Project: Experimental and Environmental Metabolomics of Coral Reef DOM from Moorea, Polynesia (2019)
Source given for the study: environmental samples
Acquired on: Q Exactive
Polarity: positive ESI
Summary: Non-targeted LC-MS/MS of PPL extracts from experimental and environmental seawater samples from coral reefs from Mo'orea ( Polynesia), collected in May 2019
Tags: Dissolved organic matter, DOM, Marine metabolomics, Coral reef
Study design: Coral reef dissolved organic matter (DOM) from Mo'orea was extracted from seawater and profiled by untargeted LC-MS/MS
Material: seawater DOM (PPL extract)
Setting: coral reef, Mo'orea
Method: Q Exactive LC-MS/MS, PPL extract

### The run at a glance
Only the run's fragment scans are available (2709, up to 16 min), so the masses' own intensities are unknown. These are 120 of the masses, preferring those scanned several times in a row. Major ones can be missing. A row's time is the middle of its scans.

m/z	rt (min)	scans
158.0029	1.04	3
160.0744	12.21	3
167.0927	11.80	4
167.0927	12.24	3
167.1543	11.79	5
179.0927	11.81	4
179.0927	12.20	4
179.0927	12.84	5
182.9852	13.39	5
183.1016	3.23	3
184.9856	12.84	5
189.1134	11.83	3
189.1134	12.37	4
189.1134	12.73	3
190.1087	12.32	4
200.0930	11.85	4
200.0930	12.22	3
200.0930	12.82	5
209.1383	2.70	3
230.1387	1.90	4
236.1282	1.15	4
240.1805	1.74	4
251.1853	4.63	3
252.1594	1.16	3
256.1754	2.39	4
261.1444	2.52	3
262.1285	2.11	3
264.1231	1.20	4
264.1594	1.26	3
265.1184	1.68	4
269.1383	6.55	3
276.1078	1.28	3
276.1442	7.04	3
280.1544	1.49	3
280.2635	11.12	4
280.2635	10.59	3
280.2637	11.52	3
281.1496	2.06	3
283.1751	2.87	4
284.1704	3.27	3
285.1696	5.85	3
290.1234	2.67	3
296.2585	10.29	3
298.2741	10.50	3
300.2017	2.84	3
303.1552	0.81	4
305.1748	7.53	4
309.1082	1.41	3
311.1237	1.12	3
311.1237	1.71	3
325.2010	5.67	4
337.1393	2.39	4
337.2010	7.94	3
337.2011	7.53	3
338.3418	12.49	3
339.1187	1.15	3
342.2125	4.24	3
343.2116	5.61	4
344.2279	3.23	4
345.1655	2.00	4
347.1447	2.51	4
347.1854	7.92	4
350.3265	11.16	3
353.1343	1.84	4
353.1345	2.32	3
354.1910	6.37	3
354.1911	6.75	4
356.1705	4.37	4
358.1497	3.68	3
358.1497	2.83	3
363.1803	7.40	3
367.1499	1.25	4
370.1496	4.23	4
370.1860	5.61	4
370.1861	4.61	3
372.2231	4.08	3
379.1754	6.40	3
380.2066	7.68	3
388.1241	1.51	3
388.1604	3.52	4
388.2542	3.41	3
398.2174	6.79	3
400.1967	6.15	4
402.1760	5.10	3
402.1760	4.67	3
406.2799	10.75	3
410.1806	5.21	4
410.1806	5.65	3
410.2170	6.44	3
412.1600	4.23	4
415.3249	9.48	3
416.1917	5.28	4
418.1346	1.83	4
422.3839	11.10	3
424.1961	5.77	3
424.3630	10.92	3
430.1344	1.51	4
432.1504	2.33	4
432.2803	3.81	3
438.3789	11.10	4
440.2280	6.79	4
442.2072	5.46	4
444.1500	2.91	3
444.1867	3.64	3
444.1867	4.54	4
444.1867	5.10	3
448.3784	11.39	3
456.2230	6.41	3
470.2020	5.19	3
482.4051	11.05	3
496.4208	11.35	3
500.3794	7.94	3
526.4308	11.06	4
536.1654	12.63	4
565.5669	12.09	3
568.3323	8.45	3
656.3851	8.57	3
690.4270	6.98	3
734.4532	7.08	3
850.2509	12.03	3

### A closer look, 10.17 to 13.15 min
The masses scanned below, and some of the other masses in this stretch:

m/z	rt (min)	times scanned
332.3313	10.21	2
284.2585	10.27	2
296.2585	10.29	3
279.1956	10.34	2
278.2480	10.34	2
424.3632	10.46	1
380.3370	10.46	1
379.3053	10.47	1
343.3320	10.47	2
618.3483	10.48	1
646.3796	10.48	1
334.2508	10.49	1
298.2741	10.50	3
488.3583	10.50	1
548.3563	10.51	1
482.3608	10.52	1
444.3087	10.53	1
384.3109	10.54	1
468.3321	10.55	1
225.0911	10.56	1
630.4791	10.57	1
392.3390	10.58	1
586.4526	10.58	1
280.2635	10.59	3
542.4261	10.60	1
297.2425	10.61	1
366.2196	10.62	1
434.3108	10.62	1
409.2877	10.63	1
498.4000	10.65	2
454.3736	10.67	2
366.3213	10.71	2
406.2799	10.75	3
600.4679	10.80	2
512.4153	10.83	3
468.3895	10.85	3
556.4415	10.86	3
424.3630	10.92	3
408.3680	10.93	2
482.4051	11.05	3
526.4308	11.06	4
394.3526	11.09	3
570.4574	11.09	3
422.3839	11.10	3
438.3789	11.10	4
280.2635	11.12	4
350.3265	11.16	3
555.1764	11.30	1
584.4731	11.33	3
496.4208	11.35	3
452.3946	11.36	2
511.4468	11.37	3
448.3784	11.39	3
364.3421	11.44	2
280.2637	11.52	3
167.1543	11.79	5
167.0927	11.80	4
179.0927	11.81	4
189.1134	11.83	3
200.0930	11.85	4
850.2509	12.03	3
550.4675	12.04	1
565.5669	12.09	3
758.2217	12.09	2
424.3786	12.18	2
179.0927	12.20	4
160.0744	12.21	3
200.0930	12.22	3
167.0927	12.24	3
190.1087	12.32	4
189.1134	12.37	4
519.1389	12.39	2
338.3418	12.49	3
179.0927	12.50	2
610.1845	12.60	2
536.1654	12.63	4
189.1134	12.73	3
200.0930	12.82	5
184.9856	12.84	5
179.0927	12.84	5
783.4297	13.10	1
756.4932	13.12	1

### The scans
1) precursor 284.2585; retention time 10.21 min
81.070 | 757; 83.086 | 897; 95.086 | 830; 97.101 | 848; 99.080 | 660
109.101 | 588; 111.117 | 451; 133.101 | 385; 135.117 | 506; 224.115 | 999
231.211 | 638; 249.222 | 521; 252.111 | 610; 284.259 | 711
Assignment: The ion is C17H34NO2+. (p = 1.00).
Peaks:
- m/z 284.259 C17H34NO2+ (precursor)
- m/z 249.222 C17H29O+ (H2O + NH3 lost)
- m/z 231.211 C17H27+ (2 H2O + NH3 lost)
- m/z 135.117 C10H15+
- m/z 133.101 C10H13+
- m/z 111.117 C8H15+ (C9H19NO2 lost)
- m/z 109.101 C8H13+ (C9H21NO2 lost)
- m/z 99.080 C6H11O+ (C11H23NO lost)
- m/z 97.101 C7H13+ (C10H21NO2 lost)
- m/z 95.086 C7H11+ (C10H23NO2 lost)
- m/z 83.086 C6H11+
- m/z 81.070 C6H9+

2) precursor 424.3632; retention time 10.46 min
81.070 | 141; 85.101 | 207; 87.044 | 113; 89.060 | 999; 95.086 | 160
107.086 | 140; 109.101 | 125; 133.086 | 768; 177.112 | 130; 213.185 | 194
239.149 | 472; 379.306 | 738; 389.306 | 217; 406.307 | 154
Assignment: [M+NH4]+ of C22H46O6; a weak lead is Laureth-5, CCCCCCCCCCCCOCCOCCOCCOCCOCCO or something close to it. (p = 0.65). Class: Organooxygen compounds.
Peaks:
- m/z 379.306 C20H43O6+ (C2H7N lost)
- m/z 239.149 C10H23O6+ (C12H27N lost)
- m/z 213.185 C13H25O2+
- m/z 109.101 C8H13+
- m/z 107.086 C8H11+
- m/z 95.086 C7H11+
- m/z 87.044 C4H7O2+
- m/z 85.101 C6H13+
- m/z 81.070 C6H9+

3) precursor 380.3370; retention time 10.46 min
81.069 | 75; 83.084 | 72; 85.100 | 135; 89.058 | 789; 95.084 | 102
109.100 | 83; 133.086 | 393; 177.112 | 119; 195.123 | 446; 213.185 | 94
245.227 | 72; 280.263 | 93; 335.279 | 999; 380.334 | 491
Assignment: [M+NH4]+ of C20H42O5; a weak lead is 3,6,9,12-Tetraoxatetracosan-1-ol, CCCCCCCCCCCCOCCOCCOCCOCCO or something close to it. A better scan would help confirm this. (p = 0.65).
Peaks:
- m/z 380.334 C20H46NO5+ (precursor)
- m/z 335.279 C18H39O5+ (C2H7N lost)
- m/z 280.263 C18H34NO+
- m/z 195.123 C8H19O5+ (C12H27N lost)
Candidates for C20H42O5 [M+NH4]+, with the chance of each:
- 3,6,9,12-Tetraoxatetracosan-1-ol, CCCCCCCCCCCCOCCOCCOCCOCCO 0.23
- none of these 0.77

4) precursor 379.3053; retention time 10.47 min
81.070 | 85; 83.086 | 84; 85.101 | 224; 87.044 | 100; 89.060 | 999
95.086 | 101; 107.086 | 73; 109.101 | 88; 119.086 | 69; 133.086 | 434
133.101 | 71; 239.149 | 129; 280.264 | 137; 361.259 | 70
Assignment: [M+H]+ of C20H42O6; a weak lead is 2-[2-[2-[2-(2-decoxyethoxy)ethoxy]ethoxy]ethoxy]ethanol, CCCCCCCCCCOCCOCCOCCOCCOCCO or something close to it. (p = 0.59). Class: Organooxygen compounds.
Peaks:
- m/z 239.149 C10H23O6+ (C10H20 lost)
- m/z 133.101 C10H13+
- m/z 133.086 C6H13O3+
- m/z 119.086 C9H11+
- m/z 109.101 C8H13+
- m/z 107.086 C8H11+
- m/z 95.086 C7H11+
- m/z 89.060 C4H9O2+
- m/z 87.044 C4H7O2+
- m/z 85.101 C6H13+
- m/z 83.086 C6H11+
- m/z 81.070 C6H9+

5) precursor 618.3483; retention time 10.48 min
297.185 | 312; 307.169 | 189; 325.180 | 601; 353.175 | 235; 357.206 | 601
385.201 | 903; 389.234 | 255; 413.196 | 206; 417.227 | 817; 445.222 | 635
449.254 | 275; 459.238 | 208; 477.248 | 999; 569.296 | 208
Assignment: The ion is C30H52NO12+. A better scan would help confirm this. Much of the strong signal is not assigned to this ion.

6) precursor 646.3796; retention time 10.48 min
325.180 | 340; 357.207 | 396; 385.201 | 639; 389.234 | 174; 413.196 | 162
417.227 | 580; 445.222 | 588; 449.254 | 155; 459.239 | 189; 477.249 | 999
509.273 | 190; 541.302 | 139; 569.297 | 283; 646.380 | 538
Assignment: Ion formula probably C32H56NO12+. A better scan would help confirm this. Much of the strong signal is not assigned to this ion.

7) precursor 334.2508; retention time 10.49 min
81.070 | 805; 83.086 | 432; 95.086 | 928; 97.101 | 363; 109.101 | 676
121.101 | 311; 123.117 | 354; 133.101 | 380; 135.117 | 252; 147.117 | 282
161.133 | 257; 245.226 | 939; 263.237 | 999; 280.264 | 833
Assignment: Small ions: 161.133 C12H17+, 147.117 C11H15+, 135.117 C10H15+, 133.101 C10H13+, 123.117 C9H15+, 121.101 C9H13+, 109.101 C8H13+, 97.101 C7H13+, 95.086 C7H11+, 83.086 C6H11+, 81.070 C6H9+. No confident formula. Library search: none.

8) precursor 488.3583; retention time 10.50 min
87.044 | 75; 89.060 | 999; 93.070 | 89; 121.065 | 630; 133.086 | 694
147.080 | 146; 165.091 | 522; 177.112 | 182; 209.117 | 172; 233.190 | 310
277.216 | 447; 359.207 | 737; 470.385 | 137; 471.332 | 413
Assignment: [M+NH4]+ of C26H46O7, probably CC(C)(C)CC(C)(C)c1ccc(OCCOCCOCCOCCOCCOCCO)cc1. (p = 0.77). Class: Benzene and substituted derivatives.
Peaks:
- m/z 471.332 C26H47O7+ (NH3 lost)
- m/z 359.207 C18H31O7+ (C8H19N lost)
- m/z 233.190 C16H25O+
- m/z 209.117 C12H17O3+
- m/z 165.091 C10H13O2+
- m/z 147.080 C10H11O+
- m/z 121.065 C8H9O+
- m/z 93.070 C7H9+
- m/z 87.044 C4H7O2+
Candidates for C26H46O7 [M+NH4]+, with the chance of each:
- CC(C)(C)CC(C)(C)c1ccc(OCCOCCOCCOCCOCCOCCO)cc1 0.77
- none of these 0.23

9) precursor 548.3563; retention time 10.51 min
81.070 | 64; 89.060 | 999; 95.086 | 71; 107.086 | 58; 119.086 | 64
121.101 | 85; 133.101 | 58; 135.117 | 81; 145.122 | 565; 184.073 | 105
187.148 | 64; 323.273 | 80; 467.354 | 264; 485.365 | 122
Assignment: Ion formula probably C29H51NNaO7+. This ion alone may not settle the call. (p = 0.69).
Peaks:
- m/z 187.148 C14H19+
- m/z 145.122 C8H17O2+
- m/z 135.117 C10H15+
- m/z 133.101 C10H13+
- m/z 121.101 C9H13+
- m/z 119.086 C9H11+
- m/z 107.086 C8H11+
- m/z 95.086 C7H11+
- m/z 81.070 C6H9+

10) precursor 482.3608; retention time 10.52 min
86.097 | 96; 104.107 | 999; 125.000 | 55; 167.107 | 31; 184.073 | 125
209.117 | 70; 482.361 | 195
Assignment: Likely the lipid LPC O-16:0 (C24H52NO6P, [M+H]+). (p = 0.83).
Peaks:
- m/z 482.361 C24H53NO6P+ (precursor)
- m/z 209.117 C12H17O3+
- m/z 184.073 C5H15NO4P+
- m/z 125.000 C2H6O4P+
- m/z 104.107 C5H14NO+
- m/z 86.097 C5H12N+

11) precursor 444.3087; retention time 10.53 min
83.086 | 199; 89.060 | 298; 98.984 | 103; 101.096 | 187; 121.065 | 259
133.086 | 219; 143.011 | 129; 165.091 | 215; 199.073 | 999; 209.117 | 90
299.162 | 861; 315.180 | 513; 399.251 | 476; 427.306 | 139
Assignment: Ion formula probably C20H47NO7P+. A better scan would help confirm this. (p = 0.83).
Peaks:
- m/z 399.251 C18H40O7P+ (C2H7N lost)
- m/z 299.162 C12H28O6P+ (C8H19NO lost)
- m/z 209.117 C12H17O3+
- m/z 199.073 C6H16O5P+
- m/z 165.091 C10H13O2+
- m/z 143.011 C2H8O5P+
- m/z 133.086 C6H13O3+
- m/z 121.065 C8H9O+
- m/z 101.096 C6H13O+
- m/z 98.984 H4O4P+
- m/z 89.060 C4H9O2+
- m/z 83.086 C6H11+

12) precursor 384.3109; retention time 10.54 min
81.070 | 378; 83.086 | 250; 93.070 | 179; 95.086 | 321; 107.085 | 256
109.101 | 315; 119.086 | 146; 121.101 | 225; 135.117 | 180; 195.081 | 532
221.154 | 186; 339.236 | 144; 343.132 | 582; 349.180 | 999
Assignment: Ion C22H42NO4+, likely [M+NH4]+ of C22H38O4; structure open. (p = 0.87).
Peaks:
- m/z 135.117 C10H15+
- m/z 121.101 C9H13+
- m/z 119.086 C9H11+
- m/z 109.101 C8H13+
- m/z 107.085 C8H11+
- m/z 95.086 C7H11+
- m/z 93.070 C7H9+
- m/z 83.086 C6H11+
- m/z 81.070 C6H9+

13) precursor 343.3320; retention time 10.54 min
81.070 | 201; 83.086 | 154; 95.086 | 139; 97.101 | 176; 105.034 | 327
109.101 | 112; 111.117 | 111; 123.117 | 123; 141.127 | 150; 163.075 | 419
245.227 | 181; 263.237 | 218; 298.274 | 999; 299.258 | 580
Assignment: Ion formula probably C20H43N2O2+. The call may need more than this one scan. (p = 0.59).
Peaks:
- m/z 298.274 C18H36NO2+ (C2H7N lost)
- m/z 141.127 C9H17O+
- m/z 123.117 C9H15+
- m/z 111.117 C8H15+
- m/z 109.101 C8H13+
- m/z 97.101 C7H13+
- m/z 95.086 C7H11+
- m/z 83.086 C6H11+
- m/z 81.070 C6H9+

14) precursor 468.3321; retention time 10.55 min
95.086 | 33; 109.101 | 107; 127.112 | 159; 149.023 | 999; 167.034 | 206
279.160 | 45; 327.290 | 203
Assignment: Ion formula probably C26H46NO6+. (p = 0.69).
Peaks:
- m/z 327.290 C20H39O3+ (C6H7NO3 lost)
- m/z 279.160 C16H23O4+ (C10H23NO2 lost)
- m/z 167.034 C8H7O4+
- m/z 149.023 C8H5O3+
- m/z 127.112 C8H15O+
- m/z 109.101 C8H13+

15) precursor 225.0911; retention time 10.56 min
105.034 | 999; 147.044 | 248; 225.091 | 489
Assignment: [M+H]+ of C15H12O2, probably Dibenzoylmethane, O=C(CC(=O)c1ccccc1)c1ccccc1. (p = 0.77).
Peaks:
- m/z 225.091 C15H13O2+ (precursor)
- m/z 147.044 C9H7O2+ (C6H6 lost)
- m/z 105.034 C7H5O+ benzoyl
Candidates for C15H12O2 [M+H]+, with the chance of each:
- Dibenzoylmethane, O=C(CC(=O)c1ccccc1)c1ccccc1 0.77
- none of these 0.23

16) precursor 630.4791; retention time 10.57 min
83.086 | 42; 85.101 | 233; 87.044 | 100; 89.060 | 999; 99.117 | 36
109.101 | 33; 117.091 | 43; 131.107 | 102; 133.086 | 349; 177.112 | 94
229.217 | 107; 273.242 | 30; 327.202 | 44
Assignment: [M+NH4]+ of C31H64O11; a weak lead is CCCCCCCCCCCOCCOCCOCCOCCOCCOCCOCCOCCOCCOCCO or something close to it. (p = 0.52).
Peaks:
- m/z 327.202 C14H31O8+
- m/z 229.217 C14H29O2+
- m/z 177.112 C8H17O4+
- m/z 133.086 C6H13O3+
- m/z 131.107 C7H15O2+
- m/z 117.091 C6H13O2+
- m/z 89.060 C4H9O2+
- m/z 87.044 C4H7O2+
- m/z 85.101 C6H13+
- m/z 83.086 C6H11+

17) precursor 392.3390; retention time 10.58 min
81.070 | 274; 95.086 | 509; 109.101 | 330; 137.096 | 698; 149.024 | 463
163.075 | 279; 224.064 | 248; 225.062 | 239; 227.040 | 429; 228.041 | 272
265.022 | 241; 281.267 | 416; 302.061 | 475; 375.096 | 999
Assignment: Small ions: 137.096 C9H13O+, 109.101 C8H13+, 95.086 C7H11+, 81.070 C6H9+. No confident formula. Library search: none.

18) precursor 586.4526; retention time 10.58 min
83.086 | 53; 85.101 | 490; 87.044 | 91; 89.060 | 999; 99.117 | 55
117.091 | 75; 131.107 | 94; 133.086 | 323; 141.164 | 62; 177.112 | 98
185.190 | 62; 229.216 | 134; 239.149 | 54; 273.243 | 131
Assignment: [M+NH4]+ of C29H60O10; a weak lead is CCCCCCCCCCCOCCOCCOCCOCCOCCOCCOCCOCCOCCO or something close to it. (p = 0.51). Class: Organooxygen compounds.
Peaks:
- m/z 273.243 C16H33O3+
- m/z 239.149 C10H23O6+
- m/z 229.216 C14H29O2+
- m/z 185.190 C12H25O+
- m/z 177.112 C8H17O4+
- m/z 141.164 C10H21+
- m/z 133.086 C6H13O3+
- m/z 131.107 C7H15O2+
- m/z 117.091 C6H13O2+
- m/z 99.117 C7H15+
- m/z 89.060 C4H9O2+
- m/z 87.044 C4H7O2+
- m/z 85.101 C6H13+
- m/z 83.086 C6H11+

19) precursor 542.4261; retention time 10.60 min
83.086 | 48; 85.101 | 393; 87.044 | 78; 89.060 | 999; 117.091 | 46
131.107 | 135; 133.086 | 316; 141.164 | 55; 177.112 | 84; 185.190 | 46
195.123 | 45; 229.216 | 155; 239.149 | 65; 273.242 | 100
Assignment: [M+NH4]+ of C27H56O9; a weak lead is CCCCCCCCCCCOCCOCCOCCOCCOCCOCCOCCOCCO or something close to it. (p = 0.50). Class: Organooxygen compounds.
Peaks:
- m/z 273.242 C16H33O3+
- m/z 239.149 C10H23O6+
- m/z 229.216 C14H29O2+
- m/z 195.123 C8H19O5+
- m/z 185.190 C12H25O+
- m/z 177.112 C8H17O4+
- m/z 141.164 C10H21+
- m/z 133.086 C6H13O3+
- m/z 131.107 C7H15O2+
- m/z 117.091 C6H13O2+
- m/z 89.060 C4H9O2+
- m/z 87.044 C4H7O2+
- m/z 85.101 C6H13+
- m/z 83.086 C6H11+

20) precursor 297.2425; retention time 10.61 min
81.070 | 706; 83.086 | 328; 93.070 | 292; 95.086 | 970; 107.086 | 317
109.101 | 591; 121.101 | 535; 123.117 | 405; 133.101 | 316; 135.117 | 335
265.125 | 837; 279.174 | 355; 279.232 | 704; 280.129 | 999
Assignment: The ion is C18H33O3+. (p = 1.00).
Peaks:
- m/z 279.232 C18H31O2+ (H2O lost)
- m/z 135.117 C10H15+ (C8H18O3 lost)
- m/z 133.101 C10H13+
- m/z 123.117 C9H15+ (C9H18O3 lost)
- m/z 121.101 C9H13+ (C9H20O3 lost)
- m/z 109.101 C8H13+ (C10H20O3 lost)
- m/z 107.086 C8H11+ (C10H22O3 lost)
- m/z 95.086 C7H11+
- m/z 93.070 C7H9+
- m/z 83.086 C6H11+
- m/z 81.070 C6H9+

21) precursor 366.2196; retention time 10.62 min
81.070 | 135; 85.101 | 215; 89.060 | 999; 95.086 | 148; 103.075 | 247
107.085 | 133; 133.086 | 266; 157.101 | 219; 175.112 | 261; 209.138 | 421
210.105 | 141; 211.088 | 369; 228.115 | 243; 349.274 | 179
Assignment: Small ions: 157.101 C12H13+, 133.086 C6H13O3+, 107.085 C8H11+, 103.075 C5H11O2+, 95.086 C7H11+, 89.060 C4H9O2+, 85.101 C6H13+, 81.070 C6H9+. Possible markers: 133.086 (polyethylene glycol unit), 89.060 (polyethylene glycol unit). No confident formula. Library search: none.

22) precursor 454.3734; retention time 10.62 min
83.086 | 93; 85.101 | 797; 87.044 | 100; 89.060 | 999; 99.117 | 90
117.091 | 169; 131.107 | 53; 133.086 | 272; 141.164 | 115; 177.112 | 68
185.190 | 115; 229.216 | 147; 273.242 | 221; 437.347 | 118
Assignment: [M+NH4]+ of C23H48O7; a weak lead is CCCCCCCCCCCOCCOCCOCCOCCOCCOCCO or something close to it. (p = 0.51).
Peaks:
- m/z 437.347 C23H49O7+ (NH3 lost)
- m/z 229.216 C14H29O2+
- m/z 185.190 C12H25O+
- m/z 177.112 C8H17O4+
- m/z 141.164 C10H21+
- m/z 133.086 C6H13O3+
- m/z 131.107 C7H15O2+
- m/z 117.091 C6H13O2+
- m/z 99.117 C7H15+
- m/z 89.060 C4H9O2+
- m/z 87.044 C4H7O2+
- m/z 85.101 C6H13+
- m/z 83.086 C6H11+

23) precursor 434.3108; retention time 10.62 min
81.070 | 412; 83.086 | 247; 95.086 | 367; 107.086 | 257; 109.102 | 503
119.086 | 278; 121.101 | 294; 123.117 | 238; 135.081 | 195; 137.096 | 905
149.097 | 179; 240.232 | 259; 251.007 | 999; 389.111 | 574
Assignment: The ion is C22H44NO7+. A better scan would help confirm this. (p = 0.91).
Peaks:
- m/z 240.232 C15H30NO+ (C7H14O6 lost)
- m/z 149.097 C10H13O+
- m/z 137.096 C9H13O+
- m/z 135.081 C9H11O+
- m/z 123.117 C9H15+
- m/z 121.101 C9H13+
- m/z 119.086 C9H11+
- m/z 109.102 C8H13+
- m/z 107.086 C8H11+
- m/z 95.086 C7H11+
- m/z 83.086 C6H11+
- m/z 81.070 C6H9+

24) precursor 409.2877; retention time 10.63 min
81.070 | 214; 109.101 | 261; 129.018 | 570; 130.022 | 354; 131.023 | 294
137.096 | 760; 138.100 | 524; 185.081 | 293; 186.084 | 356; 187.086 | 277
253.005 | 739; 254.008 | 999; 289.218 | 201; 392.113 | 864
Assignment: Small ions: 137.096 C9H13O+, 129.018 C5H5O4+, 109.101 C8H13+, 81.070 C6H9+. No confident formula. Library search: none.

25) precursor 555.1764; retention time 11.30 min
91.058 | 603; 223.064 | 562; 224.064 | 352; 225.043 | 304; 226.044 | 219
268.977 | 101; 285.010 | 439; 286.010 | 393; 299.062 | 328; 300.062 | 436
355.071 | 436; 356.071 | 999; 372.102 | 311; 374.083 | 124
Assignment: No confident formula. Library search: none.

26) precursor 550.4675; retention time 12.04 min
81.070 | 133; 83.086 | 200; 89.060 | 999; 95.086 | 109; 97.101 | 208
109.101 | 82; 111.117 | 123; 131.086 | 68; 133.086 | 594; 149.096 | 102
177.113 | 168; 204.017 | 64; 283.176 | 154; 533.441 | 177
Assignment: [M+NH4]+ of C30H60O7; a weak lead is CCCCCCCCC=CCCCCCCCCOCCOCCOCCOCCOCCOCCO or something close to it. (p = 0.56).
Peaks:
- m/z 533.441 C30H61O7+ (NH3 lost)
- m/z 283.176 C12H27O7+
- m/z 149.096 C10H13O+
- m/z 131.086 C10H11+
- m/z 111.117 C8H15+
- m/z 109.101 C8H13+
- m/z 97.101 C7H13+
- m/z 95.086 C7H11+
- m/z 83.086 C6H11+
- m/z 81.070 C6H9+

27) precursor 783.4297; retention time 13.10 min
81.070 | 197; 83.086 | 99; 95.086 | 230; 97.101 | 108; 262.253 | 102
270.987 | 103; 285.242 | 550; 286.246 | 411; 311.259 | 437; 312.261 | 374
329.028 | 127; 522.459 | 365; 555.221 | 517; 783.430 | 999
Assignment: Small ions: 97.101 C7H13+, 95.086 C7H11+, 83.086 C6H11+, 81.070 C6H9+. No confident formula. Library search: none.

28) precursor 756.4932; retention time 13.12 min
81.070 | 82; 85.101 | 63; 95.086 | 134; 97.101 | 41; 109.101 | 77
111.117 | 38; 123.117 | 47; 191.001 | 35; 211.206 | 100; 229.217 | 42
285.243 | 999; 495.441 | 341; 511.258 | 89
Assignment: Fragments are those of a sulfoquinovosyldiacylglycerol. Mass fits SQDG 14:0_14:0, C37H70O12S, as [M+NH4]+.
Peaks:
- m/z 511.258 C23H43O10S+
- m/z 495.441 C31H59O4+
- m/z 285.243 C17H33O3+
- m/z 229.217 C14H29O2+
- m/z 211.206 C14H27O+
- m/z 123.117 C9H15+
- m/z 109.101 C8H13+
- m/z 97.101 C7H13+
- m/z 95.086 C7H11+
- m/z 85.101 C6H13+
- m/z 81.070 C6H9+

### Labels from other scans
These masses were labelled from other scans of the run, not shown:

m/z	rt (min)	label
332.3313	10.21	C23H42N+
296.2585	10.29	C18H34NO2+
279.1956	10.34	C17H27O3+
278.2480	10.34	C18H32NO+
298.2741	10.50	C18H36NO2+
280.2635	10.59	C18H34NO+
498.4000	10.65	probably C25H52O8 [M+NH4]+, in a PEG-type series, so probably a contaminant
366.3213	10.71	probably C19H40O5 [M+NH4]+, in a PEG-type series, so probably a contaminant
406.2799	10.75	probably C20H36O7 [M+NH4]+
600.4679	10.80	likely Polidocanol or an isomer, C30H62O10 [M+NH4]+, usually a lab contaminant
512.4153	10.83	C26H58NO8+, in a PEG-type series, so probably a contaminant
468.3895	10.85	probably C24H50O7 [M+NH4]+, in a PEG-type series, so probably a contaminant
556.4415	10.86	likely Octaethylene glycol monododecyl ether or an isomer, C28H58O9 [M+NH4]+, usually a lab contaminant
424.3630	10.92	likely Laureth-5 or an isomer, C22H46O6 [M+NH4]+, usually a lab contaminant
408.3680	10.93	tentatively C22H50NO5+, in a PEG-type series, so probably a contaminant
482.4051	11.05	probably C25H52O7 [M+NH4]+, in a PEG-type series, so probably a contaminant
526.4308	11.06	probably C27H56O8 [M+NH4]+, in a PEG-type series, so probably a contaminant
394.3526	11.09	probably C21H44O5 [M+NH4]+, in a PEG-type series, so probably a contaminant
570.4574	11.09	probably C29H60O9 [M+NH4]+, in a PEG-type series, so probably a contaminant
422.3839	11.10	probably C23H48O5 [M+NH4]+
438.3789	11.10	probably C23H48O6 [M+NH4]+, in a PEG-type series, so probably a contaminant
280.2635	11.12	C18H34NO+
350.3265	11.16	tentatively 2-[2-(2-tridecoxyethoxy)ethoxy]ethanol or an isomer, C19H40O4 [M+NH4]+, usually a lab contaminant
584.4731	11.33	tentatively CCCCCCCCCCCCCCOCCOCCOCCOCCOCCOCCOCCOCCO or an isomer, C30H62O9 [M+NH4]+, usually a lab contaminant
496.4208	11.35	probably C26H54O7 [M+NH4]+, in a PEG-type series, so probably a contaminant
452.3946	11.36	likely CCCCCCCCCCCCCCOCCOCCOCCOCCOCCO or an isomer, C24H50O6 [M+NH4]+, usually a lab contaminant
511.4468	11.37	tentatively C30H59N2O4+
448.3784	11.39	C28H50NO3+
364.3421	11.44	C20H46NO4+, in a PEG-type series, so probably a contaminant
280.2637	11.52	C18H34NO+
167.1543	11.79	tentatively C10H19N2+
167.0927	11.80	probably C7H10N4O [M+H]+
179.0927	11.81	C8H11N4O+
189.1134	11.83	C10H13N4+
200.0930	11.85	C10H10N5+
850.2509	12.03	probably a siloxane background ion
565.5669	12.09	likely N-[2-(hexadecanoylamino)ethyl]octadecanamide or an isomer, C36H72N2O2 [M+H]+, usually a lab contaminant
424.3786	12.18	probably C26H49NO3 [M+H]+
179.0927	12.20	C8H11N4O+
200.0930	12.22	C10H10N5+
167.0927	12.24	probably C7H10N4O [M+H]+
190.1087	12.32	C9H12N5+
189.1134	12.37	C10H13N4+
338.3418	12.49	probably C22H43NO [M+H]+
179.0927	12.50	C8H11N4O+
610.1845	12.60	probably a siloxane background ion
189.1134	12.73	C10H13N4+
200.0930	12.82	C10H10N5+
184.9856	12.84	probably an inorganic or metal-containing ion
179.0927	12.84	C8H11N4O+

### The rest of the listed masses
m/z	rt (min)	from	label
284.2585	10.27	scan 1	C17H34NO2+
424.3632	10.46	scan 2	tentatively Laureth-5 or an isomer, C22H46O6 [M+NH4]+, usually a lab contaminant
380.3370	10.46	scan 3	tentatively 3,6,9,12-Tetraoxatetracosan-1-ol or an isomer, C20H42O5 [M+NH4]+, usually a lab contaminant
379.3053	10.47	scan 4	tentatively 2-[2-[2-[2-(2-decoxyethoxy)ethoxy]ethoxy]ethoxy]ethanol or an isomer, C20H42O6 [M+H]+, usually a lab contaminant
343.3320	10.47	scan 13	tentatively C20H43N2O2+
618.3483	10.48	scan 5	probably C30H52NO12+ (the spectrum may be mixed)
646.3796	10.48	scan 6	tentatively C32H56NO12+ (the spectrum may be mixed)
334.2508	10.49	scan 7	unassigned
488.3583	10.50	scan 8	likely CC(C)(C)CC(C)(C)c1ccc(OCCOCCOCCOCCOCCOCCO)cc1, C26H46O7 [M+NH4]+, usually a lab contaminant
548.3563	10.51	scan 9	tentatively C29H51NNaO7+
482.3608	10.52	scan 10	likely LPC O-16:0, C24H52NO6P [M+H]+
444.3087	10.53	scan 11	tentatively C20H47NO7P+
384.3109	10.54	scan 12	probably C22H38O4 [M+NH4]+
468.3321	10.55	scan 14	tentatively C26H46NO6+
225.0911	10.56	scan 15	likely Dibenzoylmethane, C15H12O2 [M+H]+
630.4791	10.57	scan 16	tentatively CCCCCCCCCCCOCCOCCOCCOCCOCCOCCOCCOCCOCCOCCO or an isomer, C31H64O11 [M+NH4]+, usually a lab contaminant
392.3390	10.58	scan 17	unassigned
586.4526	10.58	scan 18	tentatively CCCCCCCCCCCOCCOCCOCCOCCOCCOCCOCCOCCOCCO or an isomer, C29H60O10 [M+NH4]+, usually a lab contaminant
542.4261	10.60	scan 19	tentatively CCCCCCCCCCCOCCOCCOCCOCCOCCOCCOCCOCCO or an isomer, C27H56O9 [M+NH4]+, usually a lab contaminant
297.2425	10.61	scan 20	C18H33O3+
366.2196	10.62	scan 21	unassigned
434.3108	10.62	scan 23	probably C22H44NO7+
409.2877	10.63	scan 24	unassigned
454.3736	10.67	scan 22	tentatively CCCCCCCCCCCOCCOCCOCCOCCOCCOCCO or an isomer, C23H48O7 [M+NH4]+, usually a lab contaminant
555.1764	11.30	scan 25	unassigned
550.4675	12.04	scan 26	tentatively CCCCCCCCC=CCCCCCCCCOCCOCCOCCOCCOCCOCCO or an isomer, C30H60O7 [M+NH4]+, usually a lab contaminant
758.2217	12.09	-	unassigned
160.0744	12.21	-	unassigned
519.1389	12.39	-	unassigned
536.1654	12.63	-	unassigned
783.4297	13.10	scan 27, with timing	probably [M+2Na-H]+ of the molecule that gives 756.4932 (SQDG 14:0_14:0)
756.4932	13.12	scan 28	SQDG 14:0_14:0, C37H70O12S [M+NH4]+

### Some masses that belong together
- At 13.12 min, 2 masses probably come from one molecule, SQDG 14:0_14:0 (C37H70O12S): 756.4932 [M+NH4]+ and 783.4297 [M+2Na-H]+.